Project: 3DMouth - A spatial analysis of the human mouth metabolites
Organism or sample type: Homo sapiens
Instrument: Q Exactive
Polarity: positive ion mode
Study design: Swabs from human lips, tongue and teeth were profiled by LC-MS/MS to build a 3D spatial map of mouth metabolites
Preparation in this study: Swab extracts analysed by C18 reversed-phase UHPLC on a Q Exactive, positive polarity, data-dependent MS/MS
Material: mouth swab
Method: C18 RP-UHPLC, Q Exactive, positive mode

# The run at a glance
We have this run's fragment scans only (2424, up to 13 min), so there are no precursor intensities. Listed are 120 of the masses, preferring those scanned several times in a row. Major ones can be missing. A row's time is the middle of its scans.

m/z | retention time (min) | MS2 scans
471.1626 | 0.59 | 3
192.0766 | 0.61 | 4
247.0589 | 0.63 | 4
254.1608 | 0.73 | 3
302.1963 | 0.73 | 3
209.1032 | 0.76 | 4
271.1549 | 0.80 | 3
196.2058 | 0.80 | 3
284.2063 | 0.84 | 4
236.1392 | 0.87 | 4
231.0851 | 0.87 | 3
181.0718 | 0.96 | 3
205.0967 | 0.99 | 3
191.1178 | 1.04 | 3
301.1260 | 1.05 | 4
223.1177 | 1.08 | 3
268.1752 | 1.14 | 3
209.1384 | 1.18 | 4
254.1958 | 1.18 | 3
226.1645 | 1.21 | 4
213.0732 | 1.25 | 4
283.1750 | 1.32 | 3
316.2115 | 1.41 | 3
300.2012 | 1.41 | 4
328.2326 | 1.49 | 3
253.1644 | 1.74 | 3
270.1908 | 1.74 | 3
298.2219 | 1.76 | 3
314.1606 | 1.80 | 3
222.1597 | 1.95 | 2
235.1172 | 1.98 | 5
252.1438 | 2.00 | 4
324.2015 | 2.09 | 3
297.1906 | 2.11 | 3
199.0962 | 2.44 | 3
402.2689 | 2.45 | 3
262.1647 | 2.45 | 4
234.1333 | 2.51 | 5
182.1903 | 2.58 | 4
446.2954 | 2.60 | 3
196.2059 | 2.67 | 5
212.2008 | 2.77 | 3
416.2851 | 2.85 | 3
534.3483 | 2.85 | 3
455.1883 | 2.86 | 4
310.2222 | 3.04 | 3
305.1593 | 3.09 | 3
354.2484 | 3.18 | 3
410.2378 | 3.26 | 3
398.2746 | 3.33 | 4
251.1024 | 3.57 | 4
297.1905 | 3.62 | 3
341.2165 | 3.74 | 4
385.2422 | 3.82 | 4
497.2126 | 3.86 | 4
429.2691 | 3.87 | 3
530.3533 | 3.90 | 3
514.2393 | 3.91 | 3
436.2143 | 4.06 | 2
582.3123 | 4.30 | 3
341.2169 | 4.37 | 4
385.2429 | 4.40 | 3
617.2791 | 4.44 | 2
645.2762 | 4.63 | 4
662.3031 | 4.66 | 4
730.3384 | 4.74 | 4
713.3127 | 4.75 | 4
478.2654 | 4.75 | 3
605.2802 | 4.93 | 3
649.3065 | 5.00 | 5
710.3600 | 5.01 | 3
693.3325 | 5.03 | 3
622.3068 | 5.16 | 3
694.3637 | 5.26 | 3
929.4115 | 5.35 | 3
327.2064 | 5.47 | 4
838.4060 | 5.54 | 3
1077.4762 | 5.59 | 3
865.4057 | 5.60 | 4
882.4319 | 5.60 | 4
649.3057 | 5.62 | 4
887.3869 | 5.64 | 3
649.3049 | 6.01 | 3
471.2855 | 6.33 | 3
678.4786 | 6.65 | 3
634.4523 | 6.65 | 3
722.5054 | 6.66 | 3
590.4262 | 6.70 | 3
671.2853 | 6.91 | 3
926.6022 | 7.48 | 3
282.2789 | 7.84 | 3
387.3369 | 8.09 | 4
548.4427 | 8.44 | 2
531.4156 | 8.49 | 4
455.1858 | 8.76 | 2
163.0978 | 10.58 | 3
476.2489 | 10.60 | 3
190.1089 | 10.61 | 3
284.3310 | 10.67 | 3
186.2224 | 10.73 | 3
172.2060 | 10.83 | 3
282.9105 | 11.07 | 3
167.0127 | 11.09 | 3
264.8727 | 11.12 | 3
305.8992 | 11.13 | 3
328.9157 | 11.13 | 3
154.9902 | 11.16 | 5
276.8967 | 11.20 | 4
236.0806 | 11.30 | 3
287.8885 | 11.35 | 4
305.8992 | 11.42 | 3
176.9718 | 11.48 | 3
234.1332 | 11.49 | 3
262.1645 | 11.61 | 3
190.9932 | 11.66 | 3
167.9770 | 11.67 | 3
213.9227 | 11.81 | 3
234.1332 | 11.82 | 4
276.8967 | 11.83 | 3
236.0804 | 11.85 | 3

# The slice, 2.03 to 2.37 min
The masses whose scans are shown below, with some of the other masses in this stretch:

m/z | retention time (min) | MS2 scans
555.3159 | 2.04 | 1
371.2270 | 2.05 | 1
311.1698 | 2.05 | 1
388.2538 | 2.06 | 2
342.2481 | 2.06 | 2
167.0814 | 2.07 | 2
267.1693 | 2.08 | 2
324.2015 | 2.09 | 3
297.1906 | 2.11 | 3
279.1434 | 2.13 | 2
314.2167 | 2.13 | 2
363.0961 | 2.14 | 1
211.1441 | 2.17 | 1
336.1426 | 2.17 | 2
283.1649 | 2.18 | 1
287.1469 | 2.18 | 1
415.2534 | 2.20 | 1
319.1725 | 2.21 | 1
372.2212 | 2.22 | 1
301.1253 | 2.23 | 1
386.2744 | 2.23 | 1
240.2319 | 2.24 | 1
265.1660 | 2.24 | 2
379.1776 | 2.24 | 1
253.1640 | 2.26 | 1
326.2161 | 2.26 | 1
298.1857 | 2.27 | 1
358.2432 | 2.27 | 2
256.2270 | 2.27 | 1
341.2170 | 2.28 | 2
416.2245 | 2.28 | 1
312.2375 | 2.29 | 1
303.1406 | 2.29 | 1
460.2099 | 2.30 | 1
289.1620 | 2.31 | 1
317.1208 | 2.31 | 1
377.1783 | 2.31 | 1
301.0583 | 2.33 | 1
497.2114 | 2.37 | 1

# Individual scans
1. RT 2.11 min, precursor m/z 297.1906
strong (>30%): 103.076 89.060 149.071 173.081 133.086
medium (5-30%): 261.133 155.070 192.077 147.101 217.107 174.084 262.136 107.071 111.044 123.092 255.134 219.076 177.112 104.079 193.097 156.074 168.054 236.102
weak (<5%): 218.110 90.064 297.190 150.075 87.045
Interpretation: Tentatively hexaethylene glycol monomethyl ether, COCCOCCOCCOCCOCCOCCO or a related isomer (C13H28O7, [M+H]+).
Chance of each structure for C13H28O7 [M+H]+: hexaethylene glycol monomethyl ether, COCCOCCOCCOCCOCCOCCO 0.42; not listed 0.58
Peaks: 89.060 C4H9O2+; 103.076 C5H11O2+; 107.071 C4H11O3+; 111.044 C6H7O2+; 147.101 C7H15O3+; 177.112 C8H17O4+; 217.107 C10H17O5+; 297.190 C13H29O7+ (precursor)

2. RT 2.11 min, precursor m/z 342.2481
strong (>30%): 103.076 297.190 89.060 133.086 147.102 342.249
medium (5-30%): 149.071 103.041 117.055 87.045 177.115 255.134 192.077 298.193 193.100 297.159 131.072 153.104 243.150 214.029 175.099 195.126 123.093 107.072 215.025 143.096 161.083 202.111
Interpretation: Likely formula C15H32O7 ([M+NH4]+, ion C15H36NO7+). A better scan would help confirm this.
Peaks: 87.045 C4H7O2+; 89.060 C4H9O2+; 103.041 C4H7O3+; 103.076 C5H11O2+; 107.072 C4H11O3+; 117.055 C5H9O3+; 131.072 C6H11O3+; 147.102 C7H15O3+; 161.083 C7H13O4+; 297.190 C13H29O7+ (C2H7N lost); 342.249 C15H36NO7+ (precursor)

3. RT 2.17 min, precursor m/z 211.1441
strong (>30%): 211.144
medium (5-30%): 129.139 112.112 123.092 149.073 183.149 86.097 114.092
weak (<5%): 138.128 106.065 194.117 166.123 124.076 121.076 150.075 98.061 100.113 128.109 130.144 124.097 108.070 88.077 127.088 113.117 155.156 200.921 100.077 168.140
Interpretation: Likely formula C11H18N2O2 ([M+H]+, ion C11H19N2O2+).
Chance of each structure for C11H18N2O2 [M+H]+: Cyclo(proline-leucine), CC(C)CC1NC(=O)C2CCCN2C1=O 0.15; not listed 0.85
Peaks: 86.097 C5H12N+; 88.077 C4H10NO+; 98.061 C5H8NO+; 100.077 C5H10NO+; 100.113 C6H14N+; 106.065 C7H8N+; 112.112 C7H14N+ (C4H5NO2 lost); 114.092 C6H12NO+ (C5H7NO lost); 121.076 C7H9N2+ (C4H10O2 lost); 123.092 C7H11N2+ (C4H8O2 lost); 124.076 C7H10NO+ (C4H9NO lost); 127.088 C6H11N2O+ (C5H8O lost); 128.109 C7H14NO+ (C4H5NO lost); 129.139 C7H17N2+ (C4H2O2 lost); 138.128 C9H16N+ (C2H3NO2 lost); 149.073 C8H9N2O+; 155.156 C9H19N2+ (C2O2 lost); 166.123 C10H16NO+ (CH3NO lost); 168.140 C10H18NO+ (HNCO lost); 183.149 C10H19N2O+ (CO lost); 194.117 C11H16NO2+ (NH3 lost); 211.144 C11H19N2O2+ (precursor)

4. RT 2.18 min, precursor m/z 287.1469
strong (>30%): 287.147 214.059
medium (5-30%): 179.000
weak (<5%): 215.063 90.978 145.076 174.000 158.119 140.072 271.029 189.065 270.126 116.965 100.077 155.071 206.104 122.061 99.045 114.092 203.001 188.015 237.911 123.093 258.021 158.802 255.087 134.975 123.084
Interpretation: Best ion formula, uncertain: C13H20N4NaO2+. This ion alone may not settle the call.
Peaks: 90.978 C3NaO2+; 140.072 C7H10NO2+; 158.119 C8H16NO2+; 214.059 C9H9N3NaO2+ (C4H11N lost); 287.147 C13H20N4NaO2+ (precursor)

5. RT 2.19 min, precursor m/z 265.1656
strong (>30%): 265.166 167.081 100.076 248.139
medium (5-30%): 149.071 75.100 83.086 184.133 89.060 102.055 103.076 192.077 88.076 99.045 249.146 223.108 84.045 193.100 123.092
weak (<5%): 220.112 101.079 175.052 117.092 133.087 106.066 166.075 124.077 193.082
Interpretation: Likely formula C13H20N4O2 ([M+H]+, ion C13H21N4O2+). Likely class: Benzene and substituted derivatives.
Peaks: 83.086 C6H11+; 84.045 C4H6NO+; 88.076 C4H10NO+; 99.045 C5H7O2+; 100.076 C5H10NO+; 102.055 C4H8NO2+; 103.076 C5H11O2+; 106.066 C7H8N+; 117.092 C6H13O2+; 123.092 C7H11N2+; 149.071 C8H9N2O+; 167.081 C8H11N2O2+ (C5H10N2 lost); 184.133 C10H18NO2+ (C3H3N3 lost); 192.077 C9H10N3O2+ (C4H11N lost); 193.100 C10H13N2O2+ (C3H8N2 lost); 248.139 C13H18N3O2+ (NH3 lost); 265.166 C13H21N4O2+ (precursor)

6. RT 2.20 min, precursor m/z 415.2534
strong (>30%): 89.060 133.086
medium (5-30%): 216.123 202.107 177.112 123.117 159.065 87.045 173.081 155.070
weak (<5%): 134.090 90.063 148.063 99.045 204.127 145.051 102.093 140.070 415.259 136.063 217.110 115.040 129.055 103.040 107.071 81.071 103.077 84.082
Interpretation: Likely Nonaethylene glycol, OCCOCCOCCOCCOCCOCCOCCOCCOCCO (C18H38O10, [M+H]+). Likely class: Organooxygen compounds.
Chance of each structure for C18H38O10 [M+H]+: Nonaethylene glycol, OCCOCCOCCOCCOCCOCCOCCOCCOCCO 0.85; not listed 0.15
Peaks: 87.045 C4H7O2+; 89.060 C4H9O2+ (piece *CCOCCO); 123.117 C9H15+; 159.065 C7H11O4+; 177.112 C8H17O4+ (piece *CCOCCOCCOCCO); 415.259 C18H39O10+ (precursor)

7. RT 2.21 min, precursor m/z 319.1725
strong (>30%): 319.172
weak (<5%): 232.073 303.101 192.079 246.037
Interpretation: The ion is C13H28NaO7+. This ion alone may not settle the call.

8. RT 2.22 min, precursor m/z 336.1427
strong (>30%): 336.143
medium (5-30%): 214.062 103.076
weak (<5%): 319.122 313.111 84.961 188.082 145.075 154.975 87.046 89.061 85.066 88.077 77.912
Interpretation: Best ion formula, uncertain: C16H19N5NaO2+. This ion alone may not settle the call.
Peaks: 85.066 C5H9O+; 87.046 C4H7O2+; 88.077 C4H10NO+; 103.076 C5H11O2+; 336.143 C16H19N5NaO2+ (precursor)

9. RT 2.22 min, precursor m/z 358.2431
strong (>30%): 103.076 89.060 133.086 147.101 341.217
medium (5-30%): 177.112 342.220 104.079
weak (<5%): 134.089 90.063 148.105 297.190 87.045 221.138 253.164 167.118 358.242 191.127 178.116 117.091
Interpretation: Likely COCCOCCOCCOCCOCCOCCOCCO (C15H32O8, [M+NH4]+).
Chance of each structure for C15H32O8 [M+NH4]+: COCCOCCOCCOCCOCCOCCOCCO 0.76; not listed 0.24
Peaks: 89.060 C4H9O2+; 103.076 C5H11O2+ (piece *CCOCCOC); 147.101 C7H15O3+ (piece *CCOCCOCCOC); 177.112 C8H17O4+; 341.217 C15H33O8+ (NH3 lost); 358.242 C15H36NO8+ (precursor)

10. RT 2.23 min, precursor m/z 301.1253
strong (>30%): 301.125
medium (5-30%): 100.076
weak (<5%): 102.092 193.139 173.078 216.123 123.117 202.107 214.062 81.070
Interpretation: The ion is C12H22NaO7+. This ion alone may not settle the call.

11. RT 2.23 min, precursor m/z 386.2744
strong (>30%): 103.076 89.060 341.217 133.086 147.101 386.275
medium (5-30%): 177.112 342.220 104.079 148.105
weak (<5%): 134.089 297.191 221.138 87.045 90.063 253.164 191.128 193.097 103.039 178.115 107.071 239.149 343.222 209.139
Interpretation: Best ion formula, uncertain: C17H40NO8+.
Peaks: 89.060 C4H9O2+; 103.076 C5H11O2+; 147.101 C7H15O3+; 177.112 C8H17O4+; 297.191 C13H29O7+ (C4H11NO lost); 341.217 C15H33O8+ (C2H7N lost); 386.275 C17H40NO8+ (precursor)

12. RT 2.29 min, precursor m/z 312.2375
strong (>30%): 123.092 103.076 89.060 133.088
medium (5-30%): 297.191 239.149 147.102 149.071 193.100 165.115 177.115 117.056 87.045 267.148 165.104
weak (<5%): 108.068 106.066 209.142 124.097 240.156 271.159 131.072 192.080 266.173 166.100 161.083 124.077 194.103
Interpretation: Best ion formula, uncertain: C14H34NO6+. This spectrum alone may not be enough to confirm it.
Peaks: 87.045 C4H7O2+; 89.060 C4H9O2+; 103.076 C5H11O2+; 117.056 C5H9O3+; 147.102 C7H15O3+; 239.149 C10H23O6+ (C4H11N lost)

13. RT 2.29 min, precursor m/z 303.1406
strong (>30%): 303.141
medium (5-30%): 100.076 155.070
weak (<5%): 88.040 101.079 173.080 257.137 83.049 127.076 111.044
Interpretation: The ion is C12H24NaO7+. This ion alone may not settle the call.

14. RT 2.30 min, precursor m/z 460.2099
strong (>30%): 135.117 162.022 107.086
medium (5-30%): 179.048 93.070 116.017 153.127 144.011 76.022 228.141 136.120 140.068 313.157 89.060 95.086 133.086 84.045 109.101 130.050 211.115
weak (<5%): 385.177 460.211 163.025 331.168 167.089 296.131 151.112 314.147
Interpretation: Likely formula C20H33N3O7S ([M+H]+, ion C20H34N3O7S+). Likely class: Carboxylic acids and derivatives.
Peaks: 76.022 C2H6NS+; 84.045 C4H6NO+; 89.060 C4H9O2+; 93.070 C7H9+; 95.086 C7H11+; 107.086 C8H11+; 109.101 C8H13+; 116.017 C4H6NOS+; 130.050 C5H8NO3+; 135.117 C10H15+; 144.011 C5H6NO2S+; 153.127 C10H17O+; 162.022 C5H8NO3S+; 167.089 C10H15S+; 211.115 C12H19OS+; 331.168 C15H27N2O4S+; 385.177 C18H29N2O5S+ (C2H5NO2 lost); 460.211 C20H34N3O7S+ (precursor)

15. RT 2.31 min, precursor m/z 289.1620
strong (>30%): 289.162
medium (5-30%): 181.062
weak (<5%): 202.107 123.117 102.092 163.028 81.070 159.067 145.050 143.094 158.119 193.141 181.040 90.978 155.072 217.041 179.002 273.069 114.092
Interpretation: The ion is C12H26NaO6+. This ion alone may not settle the call.

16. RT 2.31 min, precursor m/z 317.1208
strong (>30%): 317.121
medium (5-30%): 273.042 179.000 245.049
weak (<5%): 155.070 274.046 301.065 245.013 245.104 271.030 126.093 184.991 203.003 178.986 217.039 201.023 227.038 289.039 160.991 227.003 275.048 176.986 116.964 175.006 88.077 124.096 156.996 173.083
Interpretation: Best ion formula, uncertain: C12H22NaO8+. A better scan would help confirm this.

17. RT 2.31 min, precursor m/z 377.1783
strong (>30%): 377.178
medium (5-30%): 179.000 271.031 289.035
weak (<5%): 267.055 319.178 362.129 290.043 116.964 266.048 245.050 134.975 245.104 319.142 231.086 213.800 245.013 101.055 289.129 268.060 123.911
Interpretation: The ion is C15H30NaO9+. This ion alone may not settle the call.

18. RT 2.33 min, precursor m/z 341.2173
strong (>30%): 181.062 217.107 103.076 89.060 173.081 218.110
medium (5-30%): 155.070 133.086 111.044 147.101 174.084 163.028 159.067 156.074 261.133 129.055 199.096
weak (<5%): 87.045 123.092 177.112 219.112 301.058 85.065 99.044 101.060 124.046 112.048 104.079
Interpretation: Comes out with scan 9, and together they fit one molecule, C15H32O8, as [M+NH4]+ there and [M+H]+ here. The ion is then C15H33O8+.
Peaks: 87.045 C4H7O2+; 89.060 C4H9O2+; 103.076 C5H11O2+; 111.044 C6H7O2+; 129.055 C6H9O3+; 147.101 C7H15O3+; 159.067 C7H11O4+; 261.133 C12H21O6+

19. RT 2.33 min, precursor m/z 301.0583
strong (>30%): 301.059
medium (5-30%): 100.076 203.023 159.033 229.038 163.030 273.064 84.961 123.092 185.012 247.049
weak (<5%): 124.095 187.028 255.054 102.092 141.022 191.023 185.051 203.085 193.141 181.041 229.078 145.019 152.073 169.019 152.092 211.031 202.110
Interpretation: Reads as metal adduct ion.

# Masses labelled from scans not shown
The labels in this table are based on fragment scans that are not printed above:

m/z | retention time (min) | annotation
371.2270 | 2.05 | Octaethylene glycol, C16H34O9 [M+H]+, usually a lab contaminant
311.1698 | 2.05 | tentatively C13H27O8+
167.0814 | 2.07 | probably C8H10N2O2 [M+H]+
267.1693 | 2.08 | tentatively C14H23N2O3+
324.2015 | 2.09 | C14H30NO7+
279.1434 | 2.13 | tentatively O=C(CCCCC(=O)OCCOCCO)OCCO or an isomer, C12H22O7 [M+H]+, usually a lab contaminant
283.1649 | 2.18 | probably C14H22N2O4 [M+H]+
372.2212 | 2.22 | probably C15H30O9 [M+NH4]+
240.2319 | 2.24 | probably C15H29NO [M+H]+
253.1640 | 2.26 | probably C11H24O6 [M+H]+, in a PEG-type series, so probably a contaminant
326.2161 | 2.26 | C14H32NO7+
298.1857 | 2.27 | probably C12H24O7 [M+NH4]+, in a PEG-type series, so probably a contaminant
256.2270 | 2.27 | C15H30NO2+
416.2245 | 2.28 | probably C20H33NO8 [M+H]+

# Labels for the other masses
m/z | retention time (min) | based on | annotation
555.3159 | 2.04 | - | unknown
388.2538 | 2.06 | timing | probably [M+NH4]+ of the molecule that gives 371.2270 (Octaethylene glycol), usually a lab contaminant
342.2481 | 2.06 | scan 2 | probably C15H32O7 [M+NH4]+, in a PEG-type series, so probably a contaminant
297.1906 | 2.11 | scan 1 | tentatively hexaethylene glycol monomethyl ether or an isomer, C13H28O7 [M+H]+, usually a lab contaminant
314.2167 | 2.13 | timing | probably [M+NH4]+ of the molecule that gives 297.1906 (tentatively hexaethylene glycol monomethyl ether or an isomer), usually a lab contaminant
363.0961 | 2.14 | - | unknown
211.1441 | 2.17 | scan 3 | probably C11H18N2O2 [M+H]+
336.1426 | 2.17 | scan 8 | tentatively C16H19N5NaO2+
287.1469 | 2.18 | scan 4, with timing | probably [M+Na]+ of the molecule that gives 265.1660 (C13H20N4O2)
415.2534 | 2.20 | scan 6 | likely Nonaethylene glycol, C18H38O10 [M+H]+, usually a lab contaminant
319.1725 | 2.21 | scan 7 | probably C13H28NaO7+
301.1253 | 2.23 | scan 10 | probably C12H22NaO7+
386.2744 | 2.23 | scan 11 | tentatively C17H40NO8+, in a PEG-type series, so probably a contaminant
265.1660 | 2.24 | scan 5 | probably C13H20N4O2 [M+H]+
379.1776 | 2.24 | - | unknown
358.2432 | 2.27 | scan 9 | likely COCCOCCOCCOCCOCCOCCOCCO, C15H32O8 [M+NH4]+, usually a lab contaminant
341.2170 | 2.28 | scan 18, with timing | probably [M+H]+ of the molecule that gives 358.2432 (likely COCCOCCOCCOCCOCCOCCOCCO), usually a lab contaminant
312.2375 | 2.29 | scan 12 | tentatively C14H34NO6+
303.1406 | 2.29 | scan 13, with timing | probably [M+Na]+ of the molecule that gives 298.1857 (C12H24O7), in a PEG-type series, so probably a contaminant
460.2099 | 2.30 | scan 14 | probably C20H33N3O7S [M+H]+
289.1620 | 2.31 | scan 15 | probably C12H26NaO6+
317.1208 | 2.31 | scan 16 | tentatively C12H22NaO8+
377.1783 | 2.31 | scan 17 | probably C15H30NaO9+
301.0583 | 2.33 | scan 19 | probably a metal adduct ion
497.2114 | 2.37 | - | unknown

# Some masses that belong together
- At 2.05 min, 2 masses probably come from one molecule, Octaethylene glycol (C16H34O9), usually a lab contaminant: 371.2270 [M+H]+ and 388.2538 [M+NH4]+.
- At 2.11 min, 2 masses probably come from one molecule, tentatively hexaethylene glycol monomethyl ether or an isomer (C13H28O7), usually a lab contaminant: 297.1906 [M+H]+ and 314.2167 [M+NH4]+.
- At 2.24 min, 2 masses probably come from one molecule, C13H20N4O2: 265.1660 [M+H]+ and 287.1469 [M+Na]+.
- At 2.27 min, 2 masses probably come from one molecule, C12H24O7, in a PEG-type series, so probably a contaminant: 298.1857 [M+NH4]+ and 303.1406 [M+Na]+.
- At 2.27 min, 2 masses probably come from one molecule, likely COCCOCCOCCOCCOCCOCCOCCO (C15H32O8), usually a lab contaminant: 358.2432 [M+NH4]+ and 341.2170 [M+H]+.